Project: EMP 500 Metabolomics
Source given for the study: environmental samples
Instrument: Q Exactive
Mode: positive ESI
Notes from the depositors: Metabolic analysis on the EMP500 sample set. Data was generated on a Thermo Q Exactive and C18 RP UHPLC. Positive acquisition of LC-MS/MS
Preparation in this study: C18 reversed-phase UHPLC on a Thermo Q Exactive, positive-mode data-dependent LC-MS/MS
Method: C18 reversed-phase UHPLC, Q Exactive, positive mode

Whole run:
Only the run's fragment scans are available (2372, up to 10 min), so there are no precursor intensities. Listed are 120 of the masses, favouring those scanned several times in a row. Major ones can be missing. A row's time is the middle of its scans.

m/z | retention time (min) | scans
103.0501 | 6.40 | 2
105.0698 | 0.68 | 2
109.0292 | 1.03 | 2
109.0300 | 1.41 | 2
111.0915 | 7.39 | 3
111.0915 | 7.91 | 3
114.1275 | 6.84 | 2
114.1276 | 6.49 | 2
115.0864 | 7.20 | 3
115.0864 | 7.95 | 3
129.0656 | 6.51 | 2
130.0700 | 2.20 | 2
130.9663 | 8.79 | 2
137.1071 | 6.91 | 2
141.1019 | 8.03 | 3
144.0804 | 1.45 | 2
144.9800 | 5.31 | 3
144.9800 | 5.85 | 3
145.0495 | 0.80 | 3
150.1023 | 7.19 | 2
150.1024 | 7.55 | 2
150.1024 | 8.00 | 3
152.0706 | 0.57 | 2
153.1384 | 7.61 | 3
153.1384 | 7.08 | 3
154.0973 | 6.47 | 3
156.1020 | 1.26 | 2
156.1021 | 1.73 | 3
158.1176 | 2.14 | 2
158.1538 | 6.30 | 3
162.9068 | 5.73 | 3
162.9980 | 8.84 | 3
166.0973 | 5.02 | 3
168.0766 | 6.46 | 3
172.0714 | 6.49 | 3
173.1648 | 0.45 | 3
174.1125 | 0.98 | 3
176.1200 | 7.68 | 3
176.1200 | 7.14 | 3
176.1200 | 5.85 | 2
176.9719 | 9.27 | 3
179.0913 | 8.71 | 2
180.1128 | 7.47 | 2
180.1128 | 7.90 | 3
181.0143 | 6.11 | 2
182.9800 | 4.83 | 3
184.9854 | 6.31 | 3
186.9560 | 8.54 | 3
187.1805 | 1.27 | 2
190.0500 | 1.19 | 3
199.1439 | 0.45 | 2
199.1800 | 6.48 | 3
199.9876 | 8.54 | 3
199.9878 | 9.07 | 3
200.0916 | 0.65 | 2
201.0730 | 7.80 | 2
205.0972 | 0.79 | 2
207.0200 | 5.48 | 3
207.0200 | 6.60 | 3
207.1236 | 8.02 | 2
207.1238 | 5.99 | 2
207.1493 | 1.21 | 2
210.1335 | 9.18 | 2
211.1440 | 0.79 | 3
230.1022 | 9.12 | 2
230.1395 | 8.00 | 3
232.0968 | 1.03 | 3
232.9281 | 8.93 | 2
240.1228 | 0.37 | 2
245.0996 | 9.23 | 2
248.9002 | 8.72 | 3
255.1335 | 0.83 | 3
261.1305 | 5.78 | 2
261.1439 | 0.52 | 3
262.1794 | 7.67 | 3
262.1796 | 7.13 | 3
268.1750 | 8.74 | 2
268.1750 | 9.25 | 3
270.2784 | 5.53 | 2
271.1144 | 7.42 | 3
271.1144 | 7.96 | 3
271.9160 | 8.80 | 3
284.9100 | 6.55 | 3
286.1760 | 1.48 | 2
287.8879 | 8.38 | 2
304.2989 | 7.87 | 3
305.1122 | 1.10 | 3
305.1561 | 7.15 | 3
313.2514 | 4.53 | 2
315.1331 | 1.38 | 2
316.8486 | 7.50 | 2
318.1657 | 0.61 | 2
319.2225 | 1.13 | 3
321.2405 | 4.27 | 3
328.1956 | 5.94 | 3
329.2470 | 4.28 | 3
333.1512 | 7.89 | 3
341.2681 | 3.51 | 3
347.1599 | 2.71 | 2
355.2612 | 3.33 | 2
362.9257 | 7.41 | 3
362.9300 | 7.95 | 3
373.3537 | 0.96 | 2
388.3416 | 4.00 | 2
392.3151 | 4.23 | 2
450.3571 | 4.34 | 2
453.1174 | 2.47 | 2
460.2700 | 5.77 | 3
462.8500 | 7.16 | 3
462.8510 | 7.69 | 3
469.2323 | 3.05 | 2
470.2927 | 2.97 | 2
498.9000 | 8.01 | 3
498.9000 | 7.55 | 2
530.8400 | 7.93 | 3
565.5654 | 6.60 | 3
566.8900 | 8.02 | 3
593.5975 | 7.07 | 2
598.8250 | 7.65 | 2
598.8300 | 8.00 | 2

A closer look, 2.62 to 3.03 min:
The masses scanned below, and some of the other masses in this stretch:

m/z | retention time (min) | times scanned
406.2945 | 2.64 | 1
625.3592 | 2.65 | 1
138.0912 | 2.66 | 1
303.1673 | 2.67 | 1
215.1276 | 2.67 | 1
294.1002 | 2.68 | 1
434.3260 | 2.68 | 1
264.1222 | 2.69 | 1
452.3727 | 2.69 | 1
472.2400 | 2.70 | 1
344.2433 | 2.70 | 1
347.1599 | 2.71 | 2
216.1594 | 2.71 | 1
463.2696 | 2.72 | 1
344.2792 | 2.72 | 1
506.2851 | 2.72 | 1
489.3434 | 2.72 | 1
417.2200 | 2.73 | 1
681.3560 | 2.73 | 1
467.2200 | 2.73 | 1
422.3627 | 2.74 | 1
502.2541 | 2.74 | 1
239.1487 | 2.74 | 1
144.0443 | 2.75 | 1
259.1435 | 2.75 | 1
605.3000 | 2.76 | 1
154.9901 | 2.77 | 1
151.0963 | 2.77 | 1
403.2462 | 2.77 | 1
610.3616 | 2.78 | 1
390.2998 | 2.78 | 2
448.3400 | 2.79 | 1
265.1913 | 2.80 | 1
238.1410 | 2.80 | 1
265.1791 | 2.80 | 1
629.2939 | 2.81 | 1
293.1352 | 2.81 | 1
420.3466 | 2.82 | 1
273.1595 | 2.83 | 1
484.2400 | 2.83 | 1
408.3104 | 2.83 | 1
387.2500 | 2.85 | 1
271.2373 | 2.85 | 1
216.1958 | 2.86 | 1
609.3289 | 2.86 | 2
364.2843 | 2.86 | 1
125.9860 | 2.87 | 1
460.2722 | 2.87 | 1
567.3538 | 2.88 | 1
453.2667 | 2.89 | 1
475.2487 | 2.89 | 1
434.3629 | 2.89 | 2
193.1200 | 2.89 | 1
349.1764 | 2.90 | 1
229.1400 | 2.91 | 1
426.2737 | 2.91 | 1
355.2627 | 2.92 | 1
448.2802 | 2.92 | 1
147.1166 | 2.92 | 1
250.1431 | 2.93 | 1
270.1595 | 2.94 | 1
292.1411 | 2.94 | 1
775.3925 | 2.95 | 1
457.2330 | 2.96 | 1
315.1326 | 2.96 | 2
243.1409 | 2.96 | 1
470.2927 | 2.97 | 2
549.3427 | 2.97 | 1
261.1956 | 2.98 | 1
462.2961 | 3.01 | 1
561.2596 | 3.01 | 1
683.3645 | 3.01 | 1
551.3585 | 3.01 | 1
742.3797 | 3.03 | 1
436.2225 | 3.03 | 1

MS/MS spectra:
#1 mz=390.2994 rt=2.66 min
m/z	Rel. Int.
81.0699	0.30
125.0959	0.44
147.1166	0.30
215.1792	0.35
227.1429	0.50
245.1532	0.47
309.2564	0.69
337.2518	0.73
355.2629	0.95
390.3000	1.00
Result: Tentative composition C24H40NO3+. (p = 0.80). Likely class: Steroids and steroid derivatives.
Assigned peaks:
  390.3000 precursor
  355.2629 C24H35O2+
  337.2518 C24H33O+
  309.2564 C23H33+
  245.1532 C16H21O2+
  215.1792 C16H23+
  147.1166 C11H15+
  125.0959 C8H13O+
  81.0699 C6H9+

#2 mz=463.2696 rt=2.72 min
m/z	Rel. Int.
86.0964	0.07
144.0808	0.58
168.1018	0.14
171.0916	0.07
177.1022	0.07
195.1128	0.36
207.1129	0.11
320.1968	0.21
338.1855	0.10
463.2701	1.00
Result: By mass alone: 171.0916 C11H11N2+, 144.0808 C10H10N+, 86.0964 C5H12N+. Formula candidates: C27H35N4O3+, score 0.17. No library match.

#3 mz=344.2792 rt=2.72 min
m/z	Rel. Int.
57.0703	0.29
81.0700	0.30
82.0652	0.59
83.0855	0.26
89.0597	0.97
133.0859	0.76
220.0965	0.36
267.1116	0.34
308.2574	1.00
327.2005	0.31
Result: Composition C19H38NO4+; not identified further. (p = 1.00).
Assigned peaks:
  308.2574 C19H34NO2+
  83.0855 C6H11+
  82.0652 C5H8N+
  81.0700 C6H9+
  57.0703 C4H9+

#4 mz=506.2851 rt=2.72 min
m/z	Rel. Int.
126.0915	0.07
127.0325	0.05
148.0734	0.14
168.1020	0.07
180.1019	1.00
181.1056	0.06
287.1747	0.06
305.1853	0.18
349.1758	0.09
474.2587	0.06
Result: Tentatively the lipid PC 16:1;O (C24H46NO9P, [M+H-H2O]+). A better scan would help confirm this. (p = 0.71).
Assigned peaks:
  474.2587 C23H41NO7P+
  349.1758 C16H30O6P+
  180.1019 C10H14NO2+
  168.1020 C9H14NO2+
  126.0915 C7H12NO+

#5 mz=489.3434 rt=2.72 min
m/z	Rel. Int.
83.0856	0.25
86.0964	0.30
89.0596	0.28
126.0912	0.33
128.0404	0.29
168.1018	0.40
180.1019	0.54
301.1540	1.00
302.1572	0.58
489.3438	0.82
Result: By mass alone: 89.0596 C4H9O2+, 86.0964 C5H12N+, 83.0856 C6H11+. No confident formula. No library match.

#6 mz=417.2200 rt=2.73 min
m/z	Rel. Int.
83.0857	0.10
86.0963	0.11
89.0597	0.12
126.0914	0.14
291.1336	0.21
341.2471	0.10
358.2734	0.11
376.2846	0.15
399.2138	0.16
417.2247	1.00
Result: By mass alone: 89.0597 C4H9O2+, 86.0963 C5H12N+, 83.0857 C6H11+. No confident formula. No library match.

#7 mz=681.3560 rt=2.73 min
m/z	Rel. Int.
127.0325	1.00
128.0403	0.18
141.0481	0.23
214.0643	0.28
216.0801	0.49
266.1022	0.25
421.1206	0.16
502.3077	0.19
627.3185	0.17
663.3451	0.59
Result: Mass differences fit H2O to 663.3451. No confident formula. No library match.

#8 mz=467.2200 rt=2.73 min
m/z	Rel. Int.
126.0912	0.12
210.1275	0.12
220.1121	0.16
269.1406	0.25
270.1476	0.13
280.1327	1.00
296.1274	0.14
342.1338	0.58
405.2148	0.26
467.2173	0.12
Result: Tentative composition C26H31N2O6+. (p = 0.53).
Assigned peaks:
  467.2173 precursor
  342.1338 C19H20NO5+
  296.1274 C18H18NO3+
  280.1327 C18H18NO2+
  270.1476 C17H20NO2+
  269.1406 C17H19NO2+•
  220.1121 C16H14N+
  210.1275 C15H16N+
  126.0912 C7H12NO+

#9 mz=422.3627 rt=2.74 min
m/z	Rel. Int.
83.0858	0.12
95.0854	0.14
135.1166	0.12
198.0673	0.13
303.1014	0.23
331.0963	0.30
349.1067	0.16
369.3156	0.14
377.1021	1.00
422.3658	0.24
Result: By mass alone: 135.1166 C10H15+, 95.0854 C7H11+, 83.0858 C6H11+. No confident formula. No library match.

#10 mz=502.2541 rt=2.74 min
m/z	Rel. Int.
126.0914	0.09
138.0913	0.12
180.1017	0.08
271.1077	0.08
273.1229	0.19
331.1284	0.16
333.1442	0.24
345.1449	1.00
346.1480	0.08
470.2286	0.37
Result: Tentative composition C26H36N3O7+. (p = 0.56).
Assigned peaks:
  470.2286 C25H32N3O6+
  345.1449 C18H21N2O5+
  333.1442 C17H21N2O5+
  331.1284 C17H19N2O5+
  273.1229 C15H17N2O3+
  271.1077 C15H15N2O3+
  180.1017 C10H14NO2+
  138.0913 C8H12NO+
  126.0914 C7H12NO+

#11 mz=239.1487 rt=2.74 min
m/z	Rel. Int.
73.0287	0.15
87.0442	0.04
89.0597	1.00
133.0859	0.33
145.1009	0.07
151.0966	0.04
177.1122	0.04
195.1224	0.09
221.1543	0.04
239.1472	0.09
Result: Likely pentaethylene glycol, OCCOCCOCCOCCOCCO (C10H22O6, [M+H]+). (p = 0.86). Likely class: Organooxygen compounds.
Assigned peaks:
  239.1472 precursor
  195.1224 C8H19O5+
  133.0859 C6H13O3+ (*CCOCCOCCO)
  89.0597 C4H9O2+ (*CCOCCO)
  73.0287 C3H5O2+
Structure candidates for C10H22O6 [M+H]+, most likely first:
  pentaethylene glycol, OCCOCCOCCOCCOCCO (86%)
  none of these (14%)

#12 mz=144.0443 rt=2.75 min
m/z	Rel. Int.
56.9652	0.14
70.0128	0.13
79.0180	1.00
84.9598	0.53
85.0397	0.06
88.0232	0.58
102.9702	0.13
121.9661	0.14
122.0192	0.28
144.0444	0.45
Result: Tentative composition C9H6NO+. A better scan would help confirm this. Much of the strong signal is not assigned to this ion.

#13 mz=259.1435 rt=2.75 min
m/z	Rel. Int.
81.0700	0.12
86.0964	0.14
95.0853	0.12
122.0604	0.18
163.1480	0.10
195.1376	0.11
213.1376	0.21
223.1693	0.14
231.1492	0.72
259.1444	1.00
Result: Tentative composition C15H19N2O2+. (p = 0.87).
Assigned peaks:
  259.1444 precursor
  231.1492 C14H19N2O+
  213.1376 C14H17N2+
  163.1480 C12H19+
  122.0604 C7H8NO+
  95.0853 C7H11+
  86.0964 C5H12N+
  81.0700 C6H9+

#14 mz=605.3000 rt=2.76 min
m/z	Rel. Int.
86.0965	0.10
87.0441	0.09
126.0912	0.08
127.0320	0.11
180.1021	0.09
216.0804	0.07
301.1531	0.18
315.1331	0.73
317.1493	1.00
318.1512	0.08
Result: Likely formula C33H40N4O7 ([M+H]+, ion C33H41N4O7+). (p = 0.76).
Assigned peaks:
  317.1493 C17H21N2O4+
  315.1331 C17H19N2O4+
  301.1531 C17H21N2O3+
  216.0804 C16H10N+
  180.1021 C10H14NO2+
  126.0912 C7H12NO+
  87.0441 C4H7O2+
  86.0965 C5H12N+

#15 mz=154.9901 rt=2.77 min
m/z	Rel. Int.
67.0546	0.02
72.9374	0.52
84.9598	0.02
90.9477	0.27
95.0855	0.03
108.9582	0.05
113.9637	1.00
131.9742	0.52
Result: Likely inorganic or metal-containing ion. (p = 0.80)

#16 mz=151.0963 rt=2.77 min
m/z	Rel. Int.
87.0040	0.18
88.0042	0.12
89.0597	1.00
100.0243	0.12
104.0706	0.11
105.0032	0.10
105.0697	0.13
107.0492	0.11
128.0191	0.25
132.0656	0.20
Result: [M+H]+ of C6H14O4; best candidate, uncertain: Triethylene glycol, OCCOCCOCCO. Much of the strong signal is not assigned to this ion.

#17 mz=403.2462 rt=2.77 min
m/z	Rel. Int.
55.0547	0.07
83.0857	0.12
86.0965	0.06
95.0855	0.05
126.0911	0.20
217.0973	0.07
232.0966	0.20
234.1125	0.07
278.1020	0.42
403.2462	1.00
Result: By mass alone: 95.0855 C7H11+, 86.0965 C5H12N+, 83.0857 C6H11+, 55.0547 C4H7+. No confident formula. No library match.

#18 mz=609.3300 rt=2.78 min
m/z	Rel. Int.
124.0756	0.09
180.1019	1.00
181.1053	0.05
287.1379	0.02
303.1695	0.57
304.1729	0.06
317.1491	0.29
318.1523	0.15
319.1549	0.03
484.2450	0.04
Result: Likely formula C33H44N4O7 ([M+H]+, ion C33H45N4O7+). (p = 0.86). Likely class: Tetrapyrroles and derivatives.
Assigned peaks:
  318.1523 C12H22N4O6+•
  317.1491 C17H21N2O4+
  303.1695 C17H23N2O3+
  180.1019 C10H14NO2+
  124.0756 C7H10NO+

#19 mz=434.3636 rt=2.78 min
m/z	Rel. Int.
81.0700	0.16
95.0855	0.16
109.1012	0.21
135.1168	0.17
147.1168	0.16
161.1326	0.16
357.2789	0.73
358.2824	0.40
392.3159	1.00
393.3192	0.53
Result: Tentative composition C27H48NO3+. (p = 0.84).
Assigned peaks:
  392.3159 C24H42NO3+
  357.2789 C24H37O2+
  161.1326 C12H17+
  147.1168 C11H15+
  135.1168 C10H15+
  109.1012 C8H13+
  95.0855 C7H11+
  81.0700 C6H9+

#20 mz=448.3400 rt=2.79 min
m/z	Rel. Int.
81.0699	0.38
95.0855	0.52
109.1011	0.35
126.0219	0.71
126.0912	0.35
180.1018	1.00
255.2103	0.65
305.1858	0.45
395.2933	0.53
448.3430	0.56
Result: Tentative composition C27H46NO4+. A better scan would help confirm this. (p = 0.67).
Assigned peaks:
  448.3430 precursor
  395.2933 C27H39O2+
  255.2103 C19H27+
  180.1018 C10H14NO2+
  126.0912 C7H12NO+
  109.1011 C8H13+
  95.0855 C7H11+
  81.0699 C6H9+

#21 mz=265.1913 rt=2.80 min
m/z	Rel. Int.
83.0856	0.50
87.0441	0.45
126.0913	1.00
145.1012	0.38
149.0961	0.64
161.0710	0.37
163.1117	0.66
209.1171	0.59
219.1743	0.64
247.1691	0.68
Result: By mass alone: 145.1012 C11H13+, 87.0441 C4H7O2+, 83.0856 C6H11+. No confident formula. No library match.

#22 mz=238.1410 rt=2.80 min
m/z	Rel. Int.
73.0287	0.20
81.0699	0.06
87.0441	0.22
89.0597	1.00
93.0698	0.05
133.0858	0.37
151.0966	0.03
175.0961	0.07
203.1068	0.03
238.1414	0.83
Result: Tentative composition C11H21NNaO3+. (p = 0.66).
Assigned peaks:
  238.1414 precursor
  93.0698 C7H9+
  87.0441 C4H7O2+
  81.0699 C6H9+
  73.0287 C3H5O2+
Structure candidates for C11H21NO3 [M+Na]+, most likely first:
  Ethyl 3-(N-butylacetamido)propionate, CCCCN(CCC(=O)OCC)C(C)=O (22%)
  ethyl 4-oxo-4-(pentylamino)butanoate, CCCCCNC(=O)CCC(=O)OCC (4%)
  none of these (74%)

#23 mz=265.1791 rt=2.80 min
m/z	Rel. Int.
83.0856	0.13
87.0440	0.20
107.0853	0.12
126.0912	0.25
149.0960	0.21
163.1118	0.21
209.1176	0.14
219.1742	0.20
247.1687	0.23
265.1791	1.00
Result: Composition C16H25O3+; not identified further. (p = 1.00).
Assigned peaks:
  265.1791 precursor
  247.1687 C16H23O2+
  219.1742 C15H23O+
  209.1176 C12H17O3+
  163.1118 C11H15O+
  149.0960 C10H13O+
  107.0853 C8H11+
  87.0440 C4H7O2+
  83.0856 C6H11+
Structure candidates for C16H24O3 [M+H]+, most likely first:
  dinor-OPDA, CCC=CCC1C(=O)C=CC1CCCCCC(=O)O (15%)
  none of these (85%)

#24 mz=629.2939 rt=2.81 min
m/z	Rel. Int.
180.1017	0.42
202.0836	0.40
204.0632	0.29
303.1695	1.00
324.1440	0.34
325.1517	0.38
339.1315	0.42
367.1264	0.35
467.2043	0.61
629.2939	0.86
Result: Likely formula C33H42N4O7 ([M+Na]+, ion C33H42N4NaO7+). (p = 0.97). Likely class: Tetrapyrroles and derivatives.
Assigned peaks:
  629.2939 precursor
  324.1440 C16H22NO6+
  204.0632 C9H11NNaO3+
  202.0836 C10H13NNaO2+
  180.1017 C10H14NO2+

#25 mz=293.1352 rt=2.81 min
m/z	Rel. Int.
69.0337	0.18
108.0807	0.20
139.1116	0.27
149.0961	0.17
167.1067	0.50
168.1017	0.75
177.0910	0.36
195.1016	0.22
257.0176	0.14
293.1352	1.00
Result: Tentative composition C14H22NaO5+. Another ion of the same compound would help confirm this. (p = 0.72).
Assigned peaks:
  293.1352 precursor
  195.1016 C11H15O3+
  177.0910 C11H13O2+
  167.1067 C10H15O2+
  149.0961 C10H13O+
  139.1116 C9H15O+
  69.0337 C4H5O+

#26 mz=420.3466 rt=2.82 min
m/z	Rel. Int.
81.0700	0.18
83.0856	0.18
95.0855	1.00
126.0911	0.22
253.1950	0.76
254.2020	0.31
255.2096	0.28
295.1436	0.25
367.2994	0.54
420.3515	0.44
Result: Tentative composition C26H46NO3+. (p = 0.83). Likely class: Steroids and steroid derivatives.
Assigned peaks:
  420.3515 precursor
  367.2994 C26H39O+
  126.0911 C7H12NO+
  95.0855 C7H11+
  83.0856 C6H11+
  81.0700 C6H9+

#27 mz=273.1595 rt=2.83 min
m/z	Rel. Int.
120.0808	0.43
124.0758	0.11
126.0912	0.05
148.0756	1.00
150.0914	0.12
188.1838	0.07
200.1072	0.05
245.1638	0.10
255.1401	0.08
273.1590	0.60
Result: Tentative composition C16H21N2O2+. May be an in-source fragment. (p = 0.75).
Assigned peaks:
  273.1590 precursor
  245.1638 C15H21N2O+
  200.1072 C13H14NO+
  150.0914 C9H12NO+
  148.0756 C9H10NO+
  126.0912 C7H12NO+
  124.0758 C7H10NO+
  120.0808 C8H10N+

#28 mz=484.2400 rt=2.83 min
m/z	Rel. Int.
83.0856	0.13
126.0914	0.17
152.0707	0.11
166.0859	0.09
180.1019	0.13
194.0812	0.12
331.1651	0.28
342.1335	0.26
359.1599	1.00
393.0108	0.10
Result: Composition C26H34N3O6+; not identified further. (p = 0.98).
Assigned peaks:
  359.1599 C19H23N2O5+
  342.1335 C19H20NO5+
  331.1651 C18H23N2O4+
  194.0812 C10H12NO3+
  180.1019 C10H14NO2+
  166.0859 C9H12NO2+
  152.0707 C8H10NO2+
  126.0914 C7H12NO+
  83.0856 C6H11+

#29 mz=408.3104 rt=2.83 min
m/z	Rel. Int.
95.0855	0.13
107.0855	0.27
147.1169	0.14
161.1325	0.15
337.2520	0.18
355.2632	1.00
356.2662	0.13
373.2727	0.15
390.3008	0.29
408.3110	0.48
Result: Composition C24H42NO4+; not identified further. (p = 1.00). Likely class: Steroids and steroid derivatives.
Assigned peaks:
  408.3110 precursor
  390.3008 C24H40NO3+
  373.2727 C24H37O3+
  355.2632 C24H35O2+
  337.2520 C24H33O+
  161.1325 C12H17+
  147.1169 C11H15+
  107.0855 C8H11+
  95.0855 C7H11+

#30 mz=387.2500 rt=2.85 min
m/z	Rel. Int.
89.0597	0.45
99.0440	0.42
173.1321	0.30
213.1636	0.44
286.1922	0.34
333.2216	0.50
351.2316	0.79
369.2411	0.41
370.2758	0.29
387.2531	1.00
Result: Tentative composition C22H36NaO4+. (p = 0.55).
Assigned peaks:
  387.2531 precursor
  369.2411 C22H34NaO3+
  286.1922 C19H26O2+•
  213.1636 C16H21+
  173.1321 C13H17+
  99.0440 C5H7O2+
Structure candidates for C22H36O4 [M+Na]+, most likely first:
  16-O-Acetyldarutigenol, CC(=O)OCC(O)C1(C)C=C2CCC3C(C)(C)C(O)CCC3(C)C2CC1 (10%)
  Ciprostene (calcium salt), CCCCCC(O)C=CC1C(O)CC2(C)CC(=CCCCC(=O)O)CC12 (4%)
  none of these (86%)

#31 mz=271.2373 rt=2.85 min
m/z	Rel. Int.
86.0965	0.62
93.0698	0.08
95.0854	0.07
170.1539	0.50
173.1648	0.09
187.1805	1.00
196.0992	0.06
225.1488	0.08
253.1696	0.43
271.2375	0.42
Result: Likely formula C15H30N2O2 ([M+H]+, ion C15H31N2O2+). (p = 0.95).
Assigned peaks:
  271.2375 precursor
  187.1805 C10H23N2O+
  173.1648 C9H21N2O+
  170.1539 C10H20NO+
  95.0854 C7H11+
  93.0698 C7H9+
  86.0965 C5H12N+
Structure candidates for C15H30N2O2 [M+H]+, most likely first:
  N-[5-(pentanoylamino)pentyl]pentanamide, CCCCC(=O)NCCCCCNC(=O)CCCC (40%)
  3-methyl-N-[5-(3-methylbutanoylamino)pentyl]butanamide, CC(C)CC(=O)NCCCCCNC(=O)CC(C)C (15%)
  none of these (45%)

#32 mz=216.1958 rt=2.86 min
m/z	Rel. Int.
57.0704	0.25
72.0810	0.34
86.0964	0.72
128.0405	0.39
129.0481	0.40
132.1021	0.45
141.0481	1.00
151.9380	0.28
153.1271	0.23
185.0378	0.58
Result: Tentative composition C12H26NO2+. (p = 0.84).
Assigned peaks:
  153.1271 C10H17O+
  132.1021 C6H14NO2+
  86.0964 C5H12N+
  72.0810 C4H10N+
  57.0704 C4H9+

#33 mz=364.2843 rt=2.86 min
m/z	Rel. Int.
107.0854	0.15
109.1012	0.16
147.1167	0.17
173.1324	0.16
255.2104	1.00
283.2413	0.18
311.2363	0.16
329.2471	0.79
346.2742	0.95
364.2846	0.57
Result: Composition C22H38NO3+; not identified further. (p = 1.00). Likely class: Steroids and steroid derivatives.
Assigned peaks:
  364.2846 precursor
  346.2742 C22H36NO2+
  329.2471 C22H33O2+
  311.2363 C22H31O+
  283.2413 C21H31+
  255.2104 C19H27+
  173.1324 C13H17+
  147.1167 C11H15+
  109.1012 C8H13+
  107.0854 C8H11+

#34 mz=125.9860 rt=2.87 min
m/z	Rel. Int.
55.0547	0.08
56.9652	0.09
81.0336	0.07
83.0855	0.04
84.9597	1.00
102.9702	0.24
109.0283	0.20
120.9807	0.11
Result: Probably not a sample metabolite as such: calcium adduct ion, CaC3H4NO2+. (p = 0.65)

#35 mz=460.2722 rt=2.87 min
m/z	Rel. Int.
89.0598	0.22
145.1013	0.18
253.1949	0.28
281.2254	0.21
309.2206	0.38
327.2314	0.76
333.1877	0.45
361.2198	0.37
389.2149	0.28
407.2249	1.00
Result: Likely formula C23H38O6S ([M+NH4]+, ion C23H42NO6S+). (p = 0.98).
Assigned peaks:
  407.2249 C23H35O4S+
  389.2149 C23H33O3S+
  361.2198 C22H33O2S+
  333.1877 C20H29O2S+
  327.2314 C22H31O2+
  309.2206 C22H29O+
  281.2254 C21H29+
  145.1013 C11H13+

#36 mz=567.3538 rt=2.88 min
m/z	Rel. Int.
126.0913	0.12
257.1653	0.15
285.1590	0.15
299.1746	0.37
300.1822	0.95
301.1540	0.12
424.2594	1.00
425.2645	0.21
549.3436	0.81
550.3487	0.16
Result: Likely formula C32H46N4O5 ([M+H]+, ion C32H47N4O5+). (p = 0.71).
Assigned peaks:
  549.3436 C32H45N4O4+
  424.2594 C25H34N3O3+
  301.1540 C17H21N2O3+
  300.1822 C15H26NO5+
  299.1746 C18H23N2O2+
  285.1590 C17H21N2O2+
  257.1653 C16H21N2O+
  126.0913 C7H12NO+

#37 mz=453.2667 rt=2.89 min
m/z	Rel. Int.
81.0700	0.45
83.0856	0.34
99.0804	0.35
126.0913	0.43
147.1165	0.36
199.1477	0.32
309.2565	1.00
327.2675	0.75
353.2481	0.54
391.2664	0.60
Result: Tentative composition C25H41O5S+. A better scan would help confirm this. (p = 0.60).
Assigned peaks:
  391.2664 C24H39O2S+
  353.2481 C24H33O2+
  327.2675 C23H35O+
  309.2565 C23H33+
  199.1477 C15H19+
  147.1165 C11H15+
  99.0804 C6H11O+
  83.0856 C6H11+
  81.0700 C6H9+

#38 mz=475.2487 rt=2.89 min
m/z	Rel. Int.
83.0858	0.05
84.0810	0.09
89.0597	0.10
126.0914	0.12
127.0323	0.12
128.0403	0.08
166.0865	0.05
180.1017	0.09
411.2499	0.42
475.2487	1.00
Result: By mass alone: 89.0597 C4H9O2+, 84.0810 C5H10N+, 83.0858 C6H11+. No confident formula. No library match.

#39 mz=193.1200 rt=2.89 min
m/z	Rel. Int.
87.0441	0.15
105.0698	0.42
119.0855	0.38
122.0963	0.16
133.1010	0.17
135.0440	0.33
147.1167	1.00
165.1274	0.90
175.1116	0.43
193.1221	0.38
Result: Tentative composition C10H18NaO2+. The call may need more than this one scan.

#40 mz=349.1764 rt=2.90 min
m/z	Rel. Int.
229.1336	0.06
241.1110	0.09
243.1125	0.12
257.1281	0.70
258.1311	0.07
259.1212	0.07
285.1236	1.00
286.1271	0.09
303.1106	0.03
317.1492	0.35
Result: Likely formula C18H24N2O5 ([M+H]+, ion C18H25N2O5+). (p = 0.93).
Assigned peaks:
  317.1492 C17H21N2O4+
  285.1236 C16H17N2O3+
  257.1281 C15H17N2O2+
  243.1125 C14H15N2O2+
  229.1336 C14H17N2O+

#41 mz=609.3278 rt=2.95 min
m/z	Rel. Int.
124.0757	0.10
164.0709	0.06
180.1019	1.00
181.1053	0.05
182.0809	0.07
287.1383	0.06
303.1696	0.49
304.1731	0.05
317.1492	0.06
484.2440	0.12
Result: Likely formula C33H44N4O7 ([M+H]+, ion C33H45N4O7+). (p = 0.87). Likely class: Tetrapyrroles and derivatives.
Assigned peaks:
  484.2440 C26H34N3O6+
  317.1492 C17H21N2O4+
  303.1696 C17H23N2O3+
  287.1383 C16H19N2O3+
  182.0809 C9H12NO3+
  180.1019 C10H14NO2+
  164.0709 C9H10NO2+
  124.0757 C7H10NO+

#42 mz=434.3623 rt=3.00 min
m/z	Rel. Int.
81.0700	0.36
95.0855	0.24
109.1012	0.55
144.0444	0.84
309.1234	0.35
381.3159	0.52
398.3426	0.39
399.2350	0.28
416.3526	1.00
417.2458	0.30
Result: Composition C27H48NO3+; not identified further. (p = 0.99).
Assigned peaks:
  416.3526 C27H46NO2+
  398.3426 C27H44NO+
  381.3159 C27H41O+
  144.0444 C9H6NO+
  109.1012 C8H13+
  95.0855 C7H11+
  81.0700 C6H9+
Structure candidates, most likely first:
  CC(CC(=O)OCC(C)(C)N)C1CCC2C3CCC4CC(O)CCC4(C)C3CCC12C as [M+H]+ (8%)
  CCCNC(=O)CCC(C)C1CCC2C3CCC4CC(O)CCC4(C)C3CC(O)C12C as [M+H]+ (5%)
  C=CCOC(=O)CCC(C)C1CCC2C3CCC4CC(O)CCC4(C)C3CCC12C as [M+NH4]+ (5%)
  Secalciferol, C=C1CCC(O)CC1=CC=C1CCCC2(C)C1CCC2C(C)CCC(O)C(C)(C)O as [M+NH4]+ (5%)
  Calcitriol, C=C1C(=CC=C2CCCC3(C)C2CCC3C(C)CCCC(C)(C)O)CC(O)CC1O as [M+NH4]+ (3%)
  none of these (74%)

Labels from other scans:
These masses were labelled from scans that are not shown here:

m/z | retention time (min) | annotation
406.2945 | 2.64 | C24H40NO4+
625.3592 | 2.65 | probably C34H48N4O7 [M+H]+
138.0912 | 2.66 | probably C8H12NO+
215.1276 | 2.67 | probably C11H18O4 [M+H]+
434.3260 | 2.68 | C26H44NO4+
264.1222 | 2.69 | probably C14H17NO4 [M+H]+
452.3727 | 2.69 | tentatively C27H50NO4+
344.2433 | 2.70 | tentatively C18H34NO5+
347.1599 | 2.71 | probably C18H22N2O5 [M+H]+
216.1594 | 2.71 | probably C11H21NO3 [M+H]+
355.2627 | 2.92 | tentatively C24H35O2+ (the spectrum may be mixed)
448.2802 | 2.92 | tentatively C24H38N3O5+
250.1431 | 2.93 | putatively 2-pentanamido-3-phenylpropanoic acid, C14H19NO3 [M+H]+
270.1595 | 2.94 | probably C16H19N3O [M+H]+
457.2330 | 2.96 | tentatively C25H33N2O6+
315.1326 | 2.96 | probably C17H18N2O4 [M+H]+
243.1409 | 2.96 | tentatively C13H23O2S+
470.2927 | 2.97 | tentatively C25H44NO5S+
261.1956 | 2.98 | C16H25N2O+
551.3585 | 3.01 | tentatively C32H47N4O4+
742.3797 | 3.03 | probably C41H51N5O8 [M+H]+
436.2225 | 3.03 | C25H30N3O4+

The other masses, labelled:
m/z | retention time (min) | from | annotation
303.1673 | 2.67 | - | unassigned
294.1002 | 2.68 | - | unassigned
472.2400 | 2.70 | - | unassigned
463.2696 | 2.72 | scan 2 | unassigned
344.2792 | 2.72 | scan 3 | C19H38NO4+
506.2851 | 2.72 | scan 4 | tentatively PC 16:1;O, C24H46NO9P [M+H-H2O]+
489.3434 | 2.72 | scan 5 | unassigned
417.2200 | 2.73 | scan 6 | unassigned
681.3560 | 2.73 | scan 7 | unassigned
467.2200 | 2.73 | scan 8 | tentatively C26H31N2O6+
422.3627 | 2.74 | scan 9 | unassigned
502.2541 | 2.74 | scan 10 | tentatively C26H36N3O7+
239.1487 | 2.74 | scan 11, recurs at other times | likely pentaethylene glycol, C10H22O6 [M+H]+, usually a lab contaminant (perhaps background, or a peak's tail)
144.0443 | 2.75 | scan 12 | tentatively C9H6NO+ (the spectrum may be mixed)
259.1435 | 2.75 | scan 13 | tentatively C15H19N2O2+
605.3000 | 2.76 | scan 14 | probably C33H40N4O7 [M+H]+
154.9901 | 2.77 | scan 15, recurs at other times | probably an inorganic or metal-containing ion (perhaps background, or a peak's tail)
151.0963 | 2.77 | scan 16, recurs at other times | tentatively Triethylene glycol, C6H14O4 [M+H]+ (the spectrum may be mixed), usually a lab contaminant (perhaps background, or a peak's tail)
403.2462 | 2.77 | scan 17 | unassigned
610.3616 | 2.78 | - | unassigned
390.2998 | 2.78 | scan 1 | tentatively C24H40NO3+
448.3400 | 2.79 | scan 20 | tentatively C27H46NO4+
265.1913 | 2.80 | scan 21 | unassigned
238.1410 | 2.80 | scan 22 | tentatively C11H21NNaO3+
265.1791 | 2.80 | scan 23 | C16H25O3+
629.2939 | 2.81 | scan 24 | probably C33H42N4O7 [M+Na]+
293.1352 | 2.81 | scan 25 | tentatively C14H22NaO5+
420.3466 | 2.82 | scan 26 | tentatively C26H46NO3+
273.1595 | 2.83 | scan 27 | tentatively C16H21N2O2+
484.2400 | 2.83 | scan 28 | C26H34N3O6+
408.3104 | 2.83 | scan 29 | C24H42NO4+
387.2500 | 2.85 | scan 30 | tentatively C22H36NaO4+
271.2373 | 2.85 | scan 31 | probably C15H30N2O2 [M+H]+
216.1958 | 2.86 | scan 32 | tentatively C12H26NO2+
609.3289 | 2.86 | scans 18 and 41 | probably C33H44N4O7 [M+H]+
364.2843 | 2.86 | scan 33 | C22H38NO3+
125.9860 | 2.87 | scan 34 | probably a calcium adduct ion
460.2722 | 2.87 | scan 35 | probably C23H38O6S [M+NH4]+
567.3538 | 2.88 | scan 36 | probably C32H46N4O5 [M+H]+
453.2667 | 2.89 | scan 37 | tentatively C25H41O5S+
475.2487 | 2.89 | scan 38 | unassigned
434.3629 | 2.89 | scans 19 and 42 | tentatively C27H48NO3+
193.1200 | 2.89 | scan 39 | tentatively C10H18NaO2+
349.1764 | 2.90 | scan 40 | probably C18H24N2O5 [M+H]+
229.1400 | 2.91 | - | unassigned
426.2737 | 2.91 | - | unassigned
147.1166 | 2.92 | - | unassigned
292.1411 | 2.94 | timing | probably [M+Na]+ of the molecule that gives 270.1595 (C16H19N3O)
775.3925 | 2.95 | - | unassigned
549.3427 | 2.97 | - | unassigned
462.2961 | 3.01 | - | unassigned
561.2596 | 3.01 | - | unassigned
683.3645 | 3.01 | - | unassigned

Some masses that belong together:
- At 2.94 min, 2 masses probably come from one molecule, C16H19N3O: 270.1595 [M+H]+ and 292.1411 [M+Na]+.